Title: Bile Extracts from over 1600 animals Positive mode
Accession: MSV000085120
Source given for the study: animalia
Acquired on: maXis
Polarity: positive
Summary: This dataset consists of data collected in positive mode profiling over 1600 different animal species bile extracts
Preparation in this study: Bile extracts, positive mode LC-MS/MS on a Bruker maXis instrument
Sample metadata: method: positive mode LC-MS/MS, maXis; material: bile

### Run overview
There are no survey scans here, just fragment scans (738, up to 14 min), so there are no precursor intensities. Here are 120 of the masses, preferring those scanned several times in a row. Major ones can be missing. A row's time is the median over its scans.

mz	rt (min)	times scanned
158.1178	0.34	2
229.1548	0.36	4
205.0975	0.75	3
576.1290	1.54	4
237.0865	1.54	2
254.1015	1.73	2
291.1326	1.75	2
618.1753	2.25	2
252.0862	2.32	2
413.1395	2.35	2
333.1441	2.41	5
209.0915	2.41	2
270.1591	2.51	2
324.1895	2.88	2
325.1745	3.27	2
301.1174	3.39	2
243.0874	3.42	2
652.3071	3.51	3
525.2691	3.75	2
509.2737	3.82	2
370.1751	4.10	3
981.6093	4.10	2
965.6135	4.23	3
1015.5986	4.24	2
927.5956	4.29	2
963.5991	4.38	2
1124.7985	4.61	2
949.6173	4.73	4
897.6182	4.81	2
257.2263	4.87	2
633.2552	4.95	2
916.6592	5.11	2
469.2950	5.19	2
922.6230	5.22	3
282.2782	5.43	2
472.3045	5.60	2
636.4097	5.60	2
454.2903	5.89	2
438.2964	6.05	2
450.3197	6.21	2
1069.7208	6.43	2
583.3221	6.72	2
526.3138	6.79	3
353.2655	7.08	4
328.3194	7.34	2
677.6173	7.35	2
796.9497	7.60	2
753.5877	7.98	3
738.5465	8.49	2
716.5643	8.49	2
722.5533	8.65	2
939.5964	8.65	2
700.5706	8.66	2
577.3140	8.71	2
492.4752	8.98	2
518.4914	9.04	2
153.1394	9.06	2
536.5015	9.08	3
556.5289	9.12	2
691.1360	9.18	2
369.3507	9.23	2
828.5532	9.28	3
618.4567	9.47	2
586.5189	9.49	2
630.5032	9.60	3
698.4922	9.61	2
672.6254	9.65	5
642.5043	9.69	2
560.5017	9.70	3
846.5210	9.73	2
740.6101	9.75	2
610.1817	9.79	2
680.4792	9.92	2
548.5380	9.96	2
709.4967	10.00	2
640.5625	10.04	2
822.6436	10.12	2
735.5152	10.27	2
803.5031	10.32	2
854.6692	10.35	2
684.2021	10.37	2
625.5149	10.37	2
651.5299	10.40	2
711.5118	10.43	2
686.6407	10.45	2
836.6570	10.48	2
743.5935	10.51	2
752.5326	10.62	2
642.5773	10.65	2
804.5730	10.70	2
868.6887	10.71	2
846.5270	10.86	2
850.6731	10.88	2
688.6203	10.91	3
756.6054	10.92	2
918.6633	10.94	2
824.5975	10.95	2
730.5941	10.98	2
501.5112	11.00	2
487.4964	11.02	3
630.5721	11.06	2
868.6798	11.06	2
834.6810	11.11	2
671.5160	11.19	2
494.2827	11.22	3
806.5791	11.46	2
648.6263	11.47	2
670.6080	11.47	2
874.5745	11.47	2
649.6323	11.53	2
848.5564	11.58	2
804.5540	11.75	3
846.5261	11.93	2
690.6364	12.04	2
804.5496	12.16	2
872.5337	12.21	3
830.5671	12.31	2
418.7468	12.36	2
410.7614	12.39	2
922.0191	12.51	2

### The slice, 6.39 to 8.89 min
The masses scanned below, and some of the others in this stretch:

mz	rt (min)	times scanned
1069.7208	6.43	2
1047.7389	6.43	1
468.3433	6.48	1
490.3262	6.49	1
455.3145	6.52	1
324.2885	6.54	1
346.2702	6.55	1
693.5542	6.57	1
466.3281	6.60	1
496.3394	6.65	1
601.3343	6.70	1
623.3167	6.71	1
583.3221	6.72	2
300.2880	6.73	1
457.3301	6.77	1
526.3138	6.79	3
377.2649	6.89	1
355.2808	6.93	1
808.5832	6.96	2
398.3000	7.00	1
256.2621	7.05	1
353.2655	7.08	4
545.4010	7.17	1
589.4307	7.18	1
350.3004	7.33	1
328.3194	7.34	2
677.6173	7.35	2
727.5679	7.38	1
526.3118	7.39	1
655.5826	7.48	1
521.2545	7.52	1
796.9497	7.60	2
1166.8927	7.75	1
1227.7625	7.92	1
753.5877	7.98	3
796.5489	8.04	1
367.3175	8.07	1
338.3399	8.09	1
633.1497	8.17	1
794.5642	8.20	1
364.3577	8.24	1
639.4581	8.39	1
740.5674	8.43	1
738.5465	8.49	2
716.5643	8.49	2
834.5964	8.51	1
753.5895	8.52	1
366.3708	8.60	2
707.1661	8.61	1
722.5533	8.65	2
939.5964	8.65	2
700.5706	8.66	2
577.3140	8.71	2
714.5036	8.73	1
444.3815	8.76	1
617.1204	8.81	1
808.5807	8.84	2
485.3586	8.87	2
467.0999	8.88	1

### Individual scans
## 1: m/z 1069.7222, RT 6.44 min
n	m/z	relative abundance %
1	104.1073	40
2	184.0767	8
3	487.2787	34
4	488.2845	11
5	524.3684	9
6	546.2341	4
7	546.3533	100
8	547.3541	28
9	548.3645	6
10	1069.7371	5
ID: Composition C52H108N2NaO14P2+; not identified further. Some main peaks are unassigned, so the spectrum may be mixed.

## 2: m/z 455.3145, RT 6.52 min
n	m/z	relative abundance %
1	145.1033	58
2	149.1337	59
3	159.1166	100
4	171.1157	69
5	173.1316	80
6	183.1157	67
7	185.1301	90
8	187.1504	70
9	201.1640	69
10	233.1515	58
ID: Composition C29H43O4+; not identified further. (p = 0.99).
Assigned peaks: m/z 233.1515 C15H21O2+ | m/z 201.1640 C15H21+ | m/z 183.1157 C14H15+ | m/z 173.1316 C13H17+ | m/z 171.1157 C13H15+ | m/z 159.1166 C12H15+

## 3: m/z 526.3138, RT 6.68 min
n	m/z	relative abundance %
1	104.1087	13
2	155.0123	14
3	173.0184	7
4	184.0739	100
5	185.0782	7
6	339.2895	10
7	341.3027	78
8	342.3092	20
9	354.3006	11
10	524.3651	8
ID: Tentatively the lipid LPS 18:0 (C24H48NO9P, [M+H]+). (p = 0.57).
Assigned peaks: m/z 354.3006 C21H40NO3+ | m/z 341.3027 C21H41O3+ | m/z 339.2895 C21H39O3+ | m/z 184.0739 C5H15NO4P+

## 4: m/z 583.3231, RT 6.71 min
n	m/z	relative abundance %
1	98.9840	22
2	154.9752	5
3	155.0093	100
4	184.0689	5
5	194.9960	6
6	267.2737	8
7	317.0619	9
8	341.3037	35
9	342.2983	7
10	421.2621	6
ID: Probably LPI 18:0, C27H53O12P, as [M+H-H2O]+. (p = 0.73).
Assigned peaks: m/z 341.3037 C21H41O3+ | m/z 155.0093 C3H8O5P+ | m/z 98.9840 H4O4P+

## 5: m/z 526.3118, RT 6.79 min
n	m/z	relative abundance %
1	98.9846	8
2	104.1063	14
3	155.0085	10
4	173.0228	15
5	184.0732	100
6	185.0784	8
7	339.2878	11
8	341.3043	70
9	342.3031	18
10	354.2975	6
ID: Tentatively the lipid LPS 18:0 (C24H48NO9P, [M+H]+). (p = 0.56).
Assigned peaks: m/z 354.2975 C21H40NO3+ | m/z 341.3043 C21H41O3+ | m/z 339.2878 C21H39O3+ | m/z 184.0732 C5H15NO4P+ | m/z 104.1063 C5H14NO+ | m/z 98.9846 H4O4P+

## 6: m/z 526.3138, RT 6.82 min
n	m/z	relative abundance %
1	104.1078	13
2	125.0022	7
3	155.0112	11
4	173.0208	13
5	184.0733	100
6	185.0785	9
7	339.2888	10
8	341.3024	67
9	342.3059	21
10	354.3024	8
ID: Tentatively the lipid LPS 18:0 (C24H48NO9P, [M+H]+). (p = 0.56).
Assigned peaks: m/z 354.3024 C21H40NO3+ | m/z 341.3024 C21H41O3+ | m/z 339.2888 C21H39O3+ | m/z 184.0733 C5H15NO4P+ | m/z 173.0208 C3H10O6P+ | m/z 104.1078 C5H14NO+

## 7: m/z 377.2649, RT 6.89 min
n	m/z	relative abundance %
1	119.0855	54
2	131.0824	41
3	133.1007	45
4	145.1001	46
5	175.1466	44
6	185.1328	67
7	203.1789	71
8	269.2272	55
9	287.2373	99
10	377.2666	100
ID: Probably MG 18:2, C21H38O4, as [M+Na]+. This ion alone may not settle the call. (p = 0.75).
Assigned peaks: m/z 377.2666 C21H38NaO4+ (precursor) | m/z 287.2373 C20H31O+ | m/z 269.2272 C20H29+ | m/z 203.1789 C15H23+ | m/z 185.1328 C14H17+ | m/z 145.1001 C11H13+ | m/z 133.1007 C10H13+ | m/z 119.0855 C9H11+

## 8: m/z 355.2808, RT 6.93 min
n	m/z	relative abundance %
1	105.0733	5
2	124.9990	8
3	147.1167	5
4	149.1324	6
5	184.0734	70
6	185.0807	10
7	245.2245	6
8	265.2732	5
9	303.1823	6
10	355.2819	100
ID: Elutes with scan 7, and together they fit one molecule, C21H38O4, as [M+Na]+ there and [M+H]+ here. From this scan alone: Low-mass fragments fit 149.1324 C11H17+, 147.1167 C11H15+. Ranked ion formulas (unconfirmed): C21H39O4+ 0.15. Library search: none.

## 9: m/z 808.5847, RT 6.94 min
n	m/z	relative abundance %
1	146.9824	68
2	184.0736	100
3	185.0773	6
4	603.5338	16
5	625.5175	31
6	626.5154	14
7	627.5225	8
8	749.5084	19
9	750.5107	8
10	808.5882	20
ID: Tentatively the lipid PC 38:5 (C46H82NO8P, [M+H]+). This scan alone may not settle the call. (p = 0.68).
Assigned peaks: m/z 808.5882 C46H83NO8P+ (precursor) | m/z 749.5084 C43H74O8P+ (C3H9N lost) | m/z 603.5338 C39H71O4+ | m/z 184.0736 C5H15NO4P+

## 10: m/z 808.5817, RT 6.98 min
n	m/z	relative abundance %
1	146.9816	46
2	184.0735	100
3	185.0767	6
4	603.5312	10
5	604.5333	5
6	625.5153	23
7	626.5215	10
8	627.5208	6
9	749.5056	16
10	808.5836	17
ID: Tentatively the lipid PC 38:5 (C46H82NO8P, [M+H]+). This scan alone may not settle the call. (p = 0.61).
Assigned peaks: m/z 749.5056 C43H74O8P+ (C3H9N lost) | m/z 603.5312 C39H71O4+ | m/z 184.0735 C5H15NO4P+

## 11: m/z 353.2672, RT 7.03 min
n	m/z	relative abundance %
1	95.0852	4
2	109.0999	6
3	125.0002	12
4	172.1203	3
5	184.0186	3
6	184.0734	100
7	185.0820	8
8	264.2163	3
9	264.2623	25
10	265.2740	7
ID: Ranked ion formulas (unconfirmed): C21H37O4+ 0.36. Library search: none.

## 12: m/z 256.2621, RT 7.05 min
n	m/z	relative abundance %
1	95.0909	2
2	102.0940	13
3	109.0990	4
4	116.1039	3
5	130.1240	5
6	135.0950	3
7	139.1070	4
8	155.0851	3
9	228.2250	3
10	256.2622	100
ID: Tentative composition C16H34NO+. This scan alone may not settle the call.

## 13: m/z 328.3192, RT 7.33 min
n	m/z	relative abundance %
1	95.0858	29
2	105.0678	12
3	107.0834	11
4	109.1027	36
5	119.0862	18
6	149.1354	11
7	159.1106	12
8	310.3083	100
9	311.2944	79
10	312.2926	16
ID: [M+H]+ of C20H41NO2; a weak lead is NAE 18:0, CCCCCCCCCCCCCCCCCC(=O)NCCO or something close to it. (p = 0.58).
Assigned peaks: m/z 311.2944 C20H39O2+ (NH3 lost) | m/z 310.3083 C20H40NO+ (H2O lost) | m/z 119.0862 C9H11+ | m/z 95.0858 C7H11+

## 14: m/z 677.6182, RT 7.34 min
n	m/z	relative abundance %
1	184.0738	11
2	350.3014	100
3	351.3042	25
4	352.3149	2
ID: Elutes with scan 13, and together they fit one molecule, C20H41NO2, as [M+H]+ there and [2M+Na]+ here. So this ion is probably C40H82N2NaO4+.
Assigned peaks: m/z 350.3014 C20H41NNaO2+

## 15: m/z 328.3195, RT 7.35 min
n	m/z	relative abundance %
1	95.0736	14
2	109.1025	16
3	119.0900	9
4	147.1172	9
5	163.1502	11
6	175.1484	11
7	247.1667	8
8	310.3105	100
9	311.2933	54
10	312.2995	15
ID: Likely formula C20H41NO2 ([M+H]+, ion C20H42NO2+). (p = 0.89).
Assigned peaks: m/z 311.2933 C20H39O2+ (NH3 lost) | m/z 310.3105 C20H40NO+ (H2O lost) | m/z 175.1484 C13H19+ | m/z 147.1172 C11H15+
Possible structures for C20H41NO2 [M+H]+ (probability): NAE 18:0, CCCCCCCCCCCCCCCCCC(=O)NCCO, p=0.28 | none of these, p=0.72

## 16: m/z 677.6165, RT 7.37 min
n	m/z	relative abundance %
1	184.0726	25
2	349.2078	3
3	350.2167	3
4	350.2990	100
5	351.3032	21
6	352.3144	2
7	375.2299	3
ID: Elutes with scan 13, and the two masses fit one molecule, C20H41NO2, as [M+H]+ there and [2M+Na]+ here. That would make the ion C40H82N2NaO4+.

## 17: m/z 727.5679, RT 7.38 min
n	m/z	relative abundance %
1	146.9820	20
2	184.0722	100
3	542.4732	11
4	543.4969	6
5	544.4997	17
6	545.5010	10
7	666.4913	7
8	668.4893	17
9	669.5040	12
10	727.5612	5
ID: Composition C39H81N2NaO6P+; not identified further. (p = 0.92).
Assigned peaks: m/z 146.9820 C2H5NaO4P+

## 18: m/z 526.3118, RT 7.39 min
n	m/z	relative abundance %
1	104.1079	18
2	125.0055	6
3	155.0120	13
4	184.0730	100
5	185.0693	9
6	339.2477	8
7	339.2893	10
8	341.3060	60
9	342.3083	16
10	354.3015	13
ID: Tentatively the lipid LPS 18:0 (C24H48NO9P, [M+H]+). (p = 0.55).
Assigned peaks: m/z 354.3015 C21H40NO3+ | m/z 341.3060 C21H41O3+ | m/z 339.2893 C21H39O3+ | m/z 184.0730 C5H15NO4P+ | m/z 104.1079 C5H14NO+

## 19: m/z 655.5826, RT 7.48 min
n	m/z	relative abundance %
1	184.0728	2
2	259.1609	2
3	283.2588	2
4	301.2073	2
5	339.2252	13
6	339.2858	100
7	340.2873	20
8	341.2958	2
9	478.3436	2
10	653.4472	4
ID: Tentative composition C38H80NaO6+. This scan alone may not settle the call. (p = 0.74).
Assigned peaks: m/z 339.2858 C19H40NaO3+

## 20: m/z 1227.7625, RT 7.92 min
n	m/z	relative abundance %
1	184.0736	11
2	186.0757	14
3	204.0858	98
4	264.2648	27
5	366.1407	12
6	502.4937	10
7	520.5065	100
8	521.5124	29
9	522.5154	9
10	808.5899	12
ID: Composition C60H111N2O23+; not identified further. (p = 0.92). Likely class: Sphingolipids.
Assigned peaks: m/z 808.5899 C46H82NO10+ | m/z 502.4937 C34H64NO+ | m/z 366.1407 C14H24NO10+ | m/z 204.0858 C8H14NO5+ | m/z 186.0757 C8H12NO4+

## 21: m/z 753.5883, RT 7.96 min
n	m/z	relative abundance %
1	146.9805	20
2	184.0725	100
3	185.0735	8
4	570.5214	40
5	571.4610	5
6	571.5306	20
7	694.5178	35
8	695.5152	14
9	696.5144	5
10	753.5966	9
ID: Tentative composition C41H83N2NaO6P+. (p = 0.81). Likely class: Sphingolipids.
Assigned peaks: m/z 694.5178 C38H74NNaO6P+ (C3H9N lost)

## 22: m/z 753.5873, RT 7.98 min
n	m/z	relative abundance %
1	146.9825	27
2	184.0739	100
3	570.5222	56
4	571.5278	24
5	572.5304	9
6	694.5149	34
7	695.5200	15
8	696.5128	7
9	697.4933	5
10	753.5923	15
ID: Tentative composition C41H83N2NaO6P+. (p = 0.81). Likely class: Sphingolipids.
Assigned peaks: m/z 753.5923 C41H83N2NaO6P+ (precursor) | m/z 694.5149 C38H74NNaO6P+ (C3H9N lost) | m/z 146.9825 C2H5NaO4P+

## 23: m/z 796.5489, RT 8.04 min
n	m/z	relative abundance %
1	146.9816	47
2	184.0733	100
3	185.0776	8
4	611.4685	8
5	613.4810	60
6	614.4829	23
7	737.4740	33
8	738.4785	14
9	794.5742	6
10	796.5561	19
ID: Tentative composition C42H80NNaO9P+. (p = 0.64).
Assigned peaks: m/z 737.4740 C39H71NaO9P+ (C3H9N lost) | m/z 146.9816 C2H5NaO4P+

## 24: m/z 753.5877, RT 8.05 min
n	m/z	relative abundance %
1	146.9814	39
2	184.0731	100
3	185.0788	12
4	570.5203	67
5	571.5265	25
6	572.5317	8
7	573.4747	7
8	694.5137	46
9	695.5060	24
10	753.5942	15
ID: Tentative composition C41H83N2NaO6P+. (p = 0.81). Likely class: Sphingolipids.
Assigned peaks: m/z 753.5942 C41H83N2NaO6P+ (precursor) | m/z 695.5060 C37H73N2NaO6P+ (C4H10 lost) | m/z 694.5137 C38H74NNaO6P+ (C3H9N lost) | m/z 146.9814 C2H5NaO4P+

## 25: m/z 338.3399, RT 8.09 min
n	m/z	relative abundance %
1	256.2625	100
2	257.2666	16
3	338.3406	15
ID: [M+H]+ of C22H43NO; a weak lead is N-cyclohexylhexadecanamide, CCCCCCCCCCCCCCCC(=O)NC1CCCCC1 or something close to it. (p = 0.64).
Assigned peaks: m/z 338.3406 C22H44NO+ (precursor) | m/z 256.2625 C16H34NO+ (C6H10 lost)

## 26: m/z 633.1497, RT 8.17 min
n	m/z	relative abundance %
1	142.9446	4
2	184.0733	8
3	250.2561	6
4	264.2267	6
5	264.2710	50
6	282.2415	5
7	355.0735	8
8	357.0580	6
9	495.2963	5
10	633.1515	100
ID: Likely siloxane background ion. This scan alone may not settle the call. (p = 0.93)

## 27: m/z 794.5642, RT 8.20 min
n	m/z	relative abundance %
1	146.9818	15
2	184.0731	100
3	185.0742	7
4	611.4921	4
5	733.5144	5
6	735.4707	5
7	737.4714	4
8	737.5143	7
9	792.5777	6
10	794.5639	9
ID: Likely formula C45H80NO8P ([M+H]+, ion C45H81NO8P+). (p = 0.76).
Assigned peaks: m/z 794.5639 C45H81NO8P+ (precursor) | m/z 737.5143 C42H74O8P+ (C3H7N lost) | m/z 733.5144 C43H74O7P+ (C2H7NO lost) | m/z 184.0731 C5H15NO4P+

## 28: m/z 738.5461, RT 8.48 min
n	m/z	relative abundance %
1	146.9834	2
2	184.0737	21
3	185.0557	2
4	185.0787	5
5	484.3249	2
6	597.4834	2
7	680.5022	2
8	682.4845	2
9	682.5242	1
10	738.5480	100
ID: Likely formula C42H76NO7P ([M+H]+, ion C42H77NO7P+). (p = 0.86). Likely class: Glycerophospholipids. This scan alone may not settle the call.
Assigned peaks: m/z 738.5480 C42H77NO7P+ (precursor) | m/z 682.4845 C38H69NO7P+ (C4H8 lost) | m/z 680.5022 C39H71NO6P+ (C3H6O lost) | m/z 185.0557 C5H14O5P+ | m/z 184.0737 C5H15NO4P+ | m/z 146.9834 C4H4O4P+

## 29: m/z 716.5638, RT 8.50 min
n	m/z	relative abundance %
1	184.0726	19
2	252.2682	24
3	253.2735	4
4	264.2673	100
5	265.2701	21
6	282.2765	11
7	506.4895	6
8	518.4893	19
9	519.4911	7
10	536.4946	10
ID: Probably HexCer 34:1;O3, C40H77NO9, as [M+H]+. (p = 0.71).
Assigned peaks: m/z 518.4893 C34H64NO2+ | m/z 506.4895 C33H64NO2+ | m/z 282.2765 C18H36NO+ | m/z 264.2673 C18H34N+ | m/z 252.2682 C17H34N+

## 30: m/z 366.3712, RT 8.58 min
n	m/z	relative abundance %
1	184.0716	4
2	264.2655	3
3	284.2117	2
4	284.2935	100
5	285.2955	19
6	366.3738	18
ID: [M+H]+ of C24H47NO; a weak lead is N-cyclohexyloctadecanamide, CCCCCCCCCCCCCCCCCC(=O)NC1CCCCC1 or something close to it. This scan alone may not settle the call. (p = 0.57).
Assigned peaks: m/z 366.3738 C24H48NO+ (precursor) | m/z 284.2935 C18H38NO+ (C6H10 lost)

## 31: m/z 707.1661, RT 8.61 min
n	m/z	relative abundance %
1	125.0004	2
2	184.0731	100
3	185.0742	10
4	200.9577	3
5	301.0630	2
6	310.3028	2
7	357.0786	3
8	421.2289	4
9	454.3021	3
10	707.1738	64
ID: Likely siloxane background ion. This scan alone may not settle the call. (p = 0.93)

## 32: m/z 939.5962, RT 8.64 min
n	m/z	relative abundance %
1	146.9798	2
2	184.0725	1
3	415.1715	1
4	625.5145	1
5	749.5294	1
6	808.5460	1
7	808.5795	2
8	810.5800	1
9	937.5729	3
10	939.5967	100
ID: Tentative composition C51H88O13P+. This scan alone may not settle the call.

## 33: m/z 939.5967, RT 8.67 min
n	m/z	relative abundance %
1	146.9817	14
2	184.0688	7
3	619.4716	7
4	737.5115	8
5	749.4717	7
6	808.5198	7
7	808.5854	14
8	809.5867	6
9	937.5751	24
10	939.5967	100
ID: Tentative composition C51H88O13P+. This scan alone may not settle the call. (p = 0.67).
Assigned peaks: m/z 939.5967 C51H88O13P+ (precursor) | m/z 749.4717 C42H70O9P+ | m/z 737.5115 C42H74O8P+

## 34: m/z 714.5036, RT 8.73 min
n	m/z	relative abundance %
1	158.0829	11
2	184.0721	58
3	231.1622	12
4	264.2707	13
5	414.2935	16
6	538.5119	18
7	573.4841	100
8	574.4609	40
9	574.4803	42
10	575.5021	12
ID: Composition C39H73NO8P+; not identified further. (p = 0.99). Likely class: Glycerophospholipids.
Assigned peaks: m/z 575.5021 C37H67O4+ | m/z 574.4803 C36H64NO4+ | m/z 574.4609 C32H65NO5P+ | m/z 573.4841 C37H65O4+ | m/z 184.0721 C5H15NO4P+

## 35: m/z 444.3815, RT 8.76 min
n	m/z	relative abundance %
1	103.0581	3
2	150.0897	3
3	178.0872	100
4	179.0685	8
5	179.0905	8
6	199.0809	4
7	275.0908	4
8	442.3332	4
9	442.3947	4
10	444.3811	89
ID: Ranked ion formulas (unconfirmed): C29H50NO2+ 0.42. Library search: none.

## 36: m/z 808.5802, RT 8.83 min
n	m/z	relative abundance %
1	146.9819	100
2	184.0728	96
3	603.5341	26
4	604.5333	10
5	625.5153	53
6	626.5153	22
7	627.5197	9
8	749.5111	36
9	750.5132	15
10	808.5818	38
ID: Tentative composition C46H83NO8P+. (p = 0.89). Likely class: Glycerophospholipids. This scan alone may not settle the call.
Assigned peaks: m/z 808.5818 C46H83NO8P+ (precursor) | m/z 749.5111 C43H74O8P+ (C3H9N lost) | m/z 603.5341 C39H71O4+ | m/z 184.0728 C5H15NO4P+

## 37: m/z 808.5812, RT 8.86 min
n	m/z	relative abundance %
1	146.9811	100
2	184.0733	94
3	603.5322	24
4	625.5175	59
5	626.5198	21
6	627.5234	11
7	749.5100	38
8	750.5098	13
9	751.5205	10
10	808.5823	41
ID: Composition C46H83NO8P+; not identified further. (p = 0.91). Likely class: Glycerophospholipids. This scan alone may not settle the call.
Assigned peaks: m/z 808.5823 C46H83NO8P+ (precursor) | m/z 751.5205 C43H76O8P+ (C3H7N lost) | m/z 750.5098 C42H73NO8P+ (C4H10 lost) | m/z 749.5100 C43H74O8P+ (C3H9N lost) | m/z 603.5322 C39H71O4+ | m/z 184.0733 C5H15NO4P+

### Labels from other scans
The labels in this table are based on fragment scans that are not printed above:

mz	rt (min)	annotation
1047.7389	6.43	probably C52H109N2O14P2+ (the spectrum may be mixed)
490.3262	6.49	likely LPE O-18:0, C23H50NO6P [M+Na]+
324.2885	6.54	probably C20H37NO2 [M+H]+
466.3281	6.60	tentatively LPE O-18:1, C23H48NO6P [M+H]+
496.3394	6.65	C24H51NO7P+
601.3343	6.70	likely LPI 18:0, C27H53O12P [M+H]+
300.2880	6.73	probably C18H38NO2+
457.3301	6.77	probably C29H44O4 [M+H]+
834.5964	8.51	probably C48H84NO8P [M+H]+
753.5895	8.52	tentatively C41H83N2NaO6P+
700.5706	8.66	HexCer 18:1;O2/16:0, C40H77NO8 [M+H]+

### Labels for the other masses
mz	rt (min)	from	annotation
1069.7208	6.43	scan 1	probably C52H108N2NaO14P2+ (the spectrum may be mixed)
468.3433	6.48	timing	probably [M+H]+ of the molecule that gives 490.3262 (likely LPE O-18:0)
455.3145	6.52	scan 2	C29H43O4+
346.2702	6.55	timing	probably [M+Na]+ of the molecule that gives 324.2885 (C20H37NO2)
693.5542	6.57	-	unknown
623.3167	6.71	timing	probably [M+Na]+ of the molecule that gives 601.3343 (likely LPI 18:0)
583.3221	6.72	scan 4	likely LPI 18:0, C27H53O12P [M+H-H2O]+
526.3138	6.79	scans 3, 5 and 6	tentatively LPS 18:0, C24H48NO9P [M+H]+
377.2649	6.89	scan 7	likely MG 18:2, C21H38O4 [M+Na]+
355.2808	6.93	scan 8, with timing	probably [M+H]+ of the molecule that gives 377.2649 (likely MG 18:2)
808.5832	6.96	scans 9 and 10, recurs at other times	tentatively PC 38:5, C46H82NO8P [M+H]+ (perhaps background, or a peak's tail)
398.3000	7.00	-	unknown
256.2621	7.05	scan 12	tentatively C16H34NO+
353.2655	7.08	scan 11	unknown
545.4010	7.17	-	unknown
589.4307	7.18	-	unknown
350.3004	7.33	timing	probably [M+Na]+ of the molecule that gives 328.3194 (tentatively NAE 18:0 or an isomer)
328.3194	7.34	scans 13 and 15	tentatively NAE 18:0 or an isomer, C20H41NO2 [M+H]+
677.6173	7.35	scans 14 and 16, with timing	probably [2M+Na]+ of the molecule that gives 328.3194 (tentatively NAE 18:0 or an isomer)
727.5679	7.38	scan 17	C39H81N2NaO6P+
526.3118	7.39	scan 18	tentatively LPS 18:0, C24H48NO9P [M+H]+
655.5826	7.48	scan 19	tentatively C38H80NaO6+
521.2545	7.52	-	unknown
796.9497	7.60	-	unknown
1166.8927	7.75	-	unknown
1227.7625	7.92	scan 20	C60H111N2O23+
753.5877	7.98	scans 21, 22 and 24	tentatively C41H83N2NaO6P+
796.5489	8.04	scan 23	tentatively C42H80NNaO9P+
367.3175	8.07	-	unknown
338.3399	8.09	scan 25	tentatively N-cyclohexylhexadecanamide or an isomer, C22H43NO [M+H]+, usually a lab contaminant
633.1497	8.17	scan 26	probably a siloxane background ion
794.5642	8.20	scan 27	probably C45H80NO8P [M+H]+
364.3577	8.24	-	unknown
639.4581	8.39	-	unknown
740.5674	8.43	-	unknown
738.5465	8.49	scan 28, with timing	probably C42H76NO7P [M+H]+, though it may just be [M+Na]+ of the molecule that gives 716.5643 (likely HexCer 34:1;O3)
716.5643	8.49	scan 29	likely HexCer 34:1;O3, C40H77NO9 [M+H]+
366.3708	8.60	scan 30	tentatively N-cyclohexyloctadecanamide or an isomer, C24H47NO [M+H]+, usually a lab contaminant
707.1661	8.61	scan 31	probably a siloxane background ion
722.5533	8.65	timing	probably [M+Na]+ of the molecule that gives 700.5706 (HexCer 18:1;O2/16:0)
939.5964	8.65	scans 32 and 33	tentatively C51H88O13P+
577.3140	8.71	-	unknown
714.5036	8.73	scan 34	C39H73NO8P+
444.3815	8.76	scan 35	unknown
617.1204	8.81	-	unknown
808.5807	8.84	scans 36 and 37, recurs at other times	tentatively C46H83NO8P+ (perhaps background, or a peak's tail)
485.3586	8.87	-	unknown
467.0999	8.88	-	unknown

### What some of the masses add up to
- At 6.49 min, 2 masses probably come from one molecule, likely LPE O-18:0 (C23H50NO6P): 490.3262 [M+Na]+ and 468.3433 [M+H]+.
- At 6.54 min, 2 masses probably come from one molecule, C20H37NO2: 324.2885 [M+H]+ and 346.2702 [M+Na]+.
- At 6.70 min, 2 masses probably come from one molecule, likely LPI 18:0 (C27H53O12P): 601.3343 [M+H]+ and 623.3167 [M+Na]+.
- At 6.89 min, 2 masses probably come from one molecule, likely MG 18:2 (C21H38O4): 377.2649 [M+Na]+ and 355.2808 [M+H]+.
- At 7.34 min, 3 masses probably come from one molecule, tentatively NAE 18:0 or an isomer (C20H41NO2): 328.3194 [M+H]+, 350.3004 [M+Na]+ and 677.6173 [2M+Na]+.
- At 8.66 min, 2 masses probably come from one molecule, HexCer 18:1;O2/16:0 (C40H77NO8): 700.5706 [M+H]+ and 722.5533 [M+Na]+.